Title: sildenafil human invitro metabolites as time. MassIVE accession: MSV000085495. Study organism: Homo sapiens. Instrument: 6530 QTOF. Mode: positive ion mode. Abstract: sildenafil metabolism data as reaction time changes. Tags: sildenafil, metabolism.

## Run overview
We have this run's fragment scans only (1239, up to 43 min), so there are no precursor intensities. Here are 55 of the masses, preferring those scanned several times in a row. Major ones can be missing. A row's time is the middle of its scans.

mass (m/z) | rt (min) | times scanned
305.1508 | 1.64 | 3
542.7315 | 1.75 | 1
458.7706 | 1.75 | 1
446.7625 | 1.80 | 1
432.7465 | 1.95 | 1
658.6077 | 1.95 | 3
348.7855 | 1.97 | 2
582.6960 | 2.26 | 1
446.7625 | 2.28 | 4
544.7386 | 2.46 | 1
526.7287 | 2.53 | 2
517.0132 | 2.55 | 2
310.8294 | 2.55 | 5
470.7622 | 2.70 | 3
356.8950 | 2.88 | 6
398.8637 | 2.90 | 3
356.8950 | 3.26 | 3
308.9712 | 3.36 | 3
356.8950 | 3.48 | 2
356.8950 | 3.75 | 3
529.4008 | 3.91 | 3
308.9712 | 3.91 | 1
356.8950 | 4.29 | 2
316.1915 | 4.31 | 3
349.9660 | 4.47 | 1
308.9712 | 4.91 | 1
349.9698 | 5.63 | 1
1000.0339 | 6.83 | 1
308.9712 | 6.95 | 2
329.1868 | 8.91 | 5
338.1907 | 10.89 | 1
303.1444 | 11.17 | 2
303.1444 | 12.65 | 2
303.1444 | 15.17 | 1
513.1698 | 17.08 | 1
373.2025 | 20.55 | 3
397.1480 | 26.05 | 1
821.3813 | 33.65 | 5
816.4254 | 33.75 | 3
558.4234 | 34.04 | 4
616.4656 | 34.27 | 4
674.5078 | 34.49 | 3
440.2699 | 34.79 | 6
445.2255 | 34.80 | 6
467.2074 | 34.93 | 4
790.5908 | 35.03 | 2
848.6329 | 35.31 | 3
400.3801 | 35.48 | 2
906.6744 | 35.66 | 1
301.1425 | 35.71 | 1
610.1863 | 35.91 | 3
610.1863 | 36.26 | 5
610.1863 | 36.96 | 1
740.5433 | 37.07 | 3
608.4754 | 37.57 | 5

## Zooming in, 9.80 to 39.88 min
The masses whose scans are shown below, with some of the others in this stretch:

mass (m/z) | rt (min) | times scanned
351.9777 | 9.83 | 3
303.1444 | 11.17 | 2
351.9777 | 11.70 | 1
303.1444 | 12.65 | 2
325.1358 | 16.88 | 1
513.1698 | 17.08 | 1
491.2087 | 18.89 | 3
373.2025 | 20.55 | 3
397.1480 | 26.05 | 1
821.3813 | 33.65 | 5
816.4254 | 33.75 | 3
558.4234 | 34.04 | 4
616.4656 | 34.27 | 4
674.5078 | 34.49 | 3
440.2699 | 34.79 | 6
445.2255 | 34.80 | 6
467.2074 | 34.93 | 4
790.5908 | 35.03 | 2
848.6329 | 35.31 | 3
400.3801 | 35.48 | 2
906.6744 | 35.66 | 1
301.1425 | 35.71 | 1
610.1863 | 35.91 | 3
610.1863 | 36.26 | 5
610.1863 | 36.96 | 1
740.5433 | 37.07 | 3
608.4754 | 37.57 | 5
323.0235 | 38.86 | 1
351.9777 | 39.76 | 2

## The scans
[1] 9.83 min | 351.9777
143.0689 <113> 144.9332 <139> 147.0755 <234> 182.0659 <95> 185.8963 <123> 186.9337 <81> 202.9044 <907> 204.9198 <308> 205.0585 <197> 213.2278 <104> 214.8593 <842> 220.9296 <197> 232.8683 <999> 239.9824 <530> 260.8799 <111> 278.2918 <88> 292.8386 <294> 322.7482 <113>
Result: Likely inorganic or metal-containing ion. Confidence 0.65.

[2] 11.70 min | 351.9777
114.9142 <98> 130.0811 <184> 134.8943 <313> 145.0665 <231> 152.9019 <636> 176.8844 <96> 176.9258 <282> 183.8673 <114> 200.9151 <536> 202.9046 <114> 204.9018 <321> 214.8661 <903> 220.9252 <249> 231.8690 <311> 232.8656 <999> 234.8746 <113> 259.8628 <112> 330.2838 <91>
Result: Likely inorganic or metal-containing ion. Confidence 0.65.

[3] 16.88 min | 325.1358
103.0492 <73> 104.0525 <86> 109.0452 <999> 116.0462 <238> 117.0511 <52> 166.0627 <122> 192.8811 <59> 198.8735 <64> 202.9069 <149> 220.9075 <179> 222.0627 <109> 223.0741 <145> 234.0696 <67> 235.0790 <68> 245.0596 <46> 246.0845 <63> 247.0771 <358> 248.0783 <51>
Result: Likely formula C19H17FN2O2 ([M+H]+, ion C19H18FN2O2+).

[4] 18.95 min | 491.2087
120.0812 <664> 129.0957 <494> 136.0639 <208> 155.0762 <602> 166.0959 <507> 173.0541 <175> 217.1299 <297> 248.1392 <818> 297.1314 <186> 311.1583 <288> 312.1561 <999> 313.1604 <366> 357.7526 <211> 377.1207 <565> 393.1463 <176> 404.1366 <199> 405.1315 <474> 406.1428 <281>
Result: Tentative composition C22H31N6O5S+. Confidence 0.58.
Peak assignments: m/z 120.0812 C8H10N+ | m/z 136.0639 C7H8N2O+• | m/z 166.0959 C6H10N6+• | m/z 217.1299 C8H17N4O3+ | m/z 248.1392 C13H18N3O2+ | m/z 311.1583 C19H23N2S+ | m/z 312.1561 C14H22N3O5+ | m/z 393.1463 C17H23N5O4S+• | m/z 406.1428 C19H24N3O5S+

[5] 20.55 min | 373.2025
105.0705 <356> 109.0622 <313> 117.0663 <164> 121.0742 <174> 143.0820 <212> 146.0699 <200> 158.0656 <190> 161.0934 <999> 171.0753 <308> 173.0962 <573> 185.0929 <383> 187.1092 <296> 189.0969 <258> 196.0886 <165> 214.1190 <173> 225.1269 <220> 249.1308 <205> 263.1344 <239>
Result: Likely formula C22H28O5 ([M+H]+, ion C22H29O5+). Much of the strong signal is not assigned to this ion.

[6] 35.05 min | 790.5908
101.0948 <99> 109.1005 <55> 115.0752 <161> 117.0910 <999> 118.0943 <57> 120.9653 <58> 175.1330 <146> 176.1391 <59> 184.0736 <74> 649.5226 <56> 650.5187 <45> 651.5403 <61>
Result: Likely formula C39H80O14 ([M+NH4]+, ion C39H84NO14+). Confidence 0.75.
Peak assignments: m/z 109.1005 C8H13+ | m/z 115.0752 C6H11O2+ | m/z 117.0910 C6H13O2+ | m/z 175.1330 C9H19O3+ | m/z 651.5403 C36H75O9+
Candidates for C39H80O14 [M+NH4]+, with the chance of each: CC(O)COC(C)COC(C)COC(C)COC(C)COC(C)COC(C)COC(C)COC(C)COC(C)COC(C)COC(C)COC(C)CO (48%) | none of these (52%)

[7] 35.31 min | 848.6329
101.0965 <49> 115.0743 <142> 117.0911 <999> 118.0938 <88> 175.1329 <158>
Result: Likely CC(O)COC(C)COC(C)COC(C)COC(C)COC(C)COC(C)COC(C)COC(C)COC(C)COC(C)COC(C)COC(C)COC(C)CO (C42H86O15, [M+NH4]+). Confidence 0.75.
Peak assignments: m/z 101.0965 C6H13O+ | m/z 117.0911 C6H13O2+ | m/z 175.1329 C9H19O3+
Candidates for C42H86O15 [M+NH4]+, with the chance of each: CC(O)COC(C)COC(C)COC(C)COC(C)COC(C)COC(C)COC(C)COC(C)COC(C)COC(C)COC(C)COC(C)COC(C)CO (75%) | none of these (25%)

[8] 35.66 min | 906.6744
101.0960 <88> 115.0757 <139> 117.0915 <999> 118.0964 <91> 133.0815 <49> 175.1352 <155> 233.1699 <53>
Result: Likely CC(O)COC(C)COC(C)COC(C)COC(C)COC(C)COC(C)COC(C)COC(C)COC(C)COC(C)COC(C)COC(C)COC(C)COC(C)CO (C45H92O16, [M+NH4]+). Confidence 0.71. Likely class: Organooxygen compounds.
Peak assignments: m/z 101.0960 C6H13O+ | m/z 115.0757 C6H11O2+ | m/z 117.0915 C6H13O2+ | m/z 175.1352 C12H17N+•
Candidates for C45H92O16 [M+NH4]+, with the chance of each: CC(O)COC(C)COC(C)COC(C)COC(C)COC(C)COC(C)COC(C)COC(C)COC(C)COC(C)COC(C)COC(C)COC(C)COC(C)CO (71%) | none of these (29%)

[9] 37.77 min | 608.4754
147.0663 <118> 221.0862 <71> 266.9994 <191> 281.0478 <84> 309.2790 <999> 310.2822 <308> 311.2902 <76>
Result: Likely formula C32H62O9 ([M+NH4]+, ion C32H66NO9+). This scan alone may not settle the call. Confidence 0.90.
Peak assignments: m/z 309.2790 C20H37O2+
Candidates for C32H62O9 [M+NH4]+, with the chance of each: CCCCCCCCC=CCCCCCCCC(=O)OCCOCCOCCOCCOCCOCCOCCO (in silico) (15%) | none of these (85%)

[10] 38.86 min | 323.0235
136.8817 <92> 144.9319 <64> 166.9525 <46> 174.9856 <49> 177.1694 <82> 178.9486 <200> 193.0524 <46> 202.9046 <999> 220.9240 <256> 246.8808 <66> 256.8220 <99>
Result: Likely inorganic or metal-containing ion. Confidence 0.65.

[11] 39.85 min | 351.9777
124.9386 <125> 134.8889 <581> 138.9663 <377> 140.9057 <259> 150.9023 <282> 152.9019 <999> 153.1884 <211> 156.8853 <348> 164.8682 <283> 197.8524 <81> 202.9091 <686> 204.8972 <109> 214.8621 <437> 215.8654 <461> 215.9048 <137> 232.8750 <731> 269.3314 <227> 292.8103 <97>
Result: Likely inorganic or metal-containing ion. Confidence 0.65.

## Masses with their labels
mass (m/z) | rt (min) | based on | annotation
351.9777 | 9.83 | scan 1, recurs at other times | probably an inorganic or metal-containing ion (perhaps background, or a peak's tail)
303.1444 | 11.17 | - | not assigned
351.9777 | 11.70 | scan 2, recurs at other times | probably an inorganic or metal-containing ion (perhaps background, or a peak's tail)
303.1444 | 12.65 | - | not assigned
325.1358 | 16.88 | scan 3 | probably C19H17FN2O2 [M+H]+
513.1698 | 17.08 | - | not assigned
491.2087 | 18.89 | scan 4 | tentatively C22H31N6O5S+
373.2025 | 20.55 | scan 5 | probably C22H28O5 [M+H]+ (the spectrum may be mixed)
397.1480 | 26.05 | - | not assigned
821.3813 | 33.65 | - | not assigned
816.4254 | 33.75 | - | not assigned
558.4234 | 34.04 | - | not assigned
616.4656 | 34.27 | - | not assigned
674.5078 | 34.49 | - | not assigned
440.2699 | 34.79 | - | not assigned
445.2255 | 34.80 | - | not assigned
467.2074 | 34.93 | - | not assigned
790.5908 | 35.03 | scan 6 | probably C39H80O14 [M+NH4]+
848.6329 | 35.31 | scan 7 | likely CC(O)COC(C)COC(C)COC(C)COC(C)COC(C)COC(C)COC(C)COC(C)COC(C)COC(C)COC(C)COC(C)COC(C)CO, C42H86O15 [M+NH4]+, usually a lab contaminant
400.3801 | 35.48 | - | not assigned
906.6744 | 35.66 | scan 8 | likely CC(O)COC(C)COC(C)COC(C)COC(C)COC(C)COC(C)COC(C)COC(C)COC(C)COC(C)COC(C)COC(C)COC(C)COC(C)CO, C45H92O16 [M+NH4]+, usually a lab contaminant
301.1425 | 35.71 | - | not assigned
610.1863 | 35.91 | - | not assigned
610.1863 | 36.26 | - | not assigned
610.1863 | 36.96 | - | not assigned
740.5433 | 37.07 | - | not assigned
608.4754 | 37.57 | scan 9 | probably C32H62O9 [M+NH4]+
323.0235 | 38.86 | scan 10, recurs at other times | probably an inorganic or metal-containing ion (perhaps background, or a peak's tail)
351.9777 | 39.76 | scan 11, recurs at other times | probably an inorganic or metal-containing ion (perhaps background, or a peak's tail)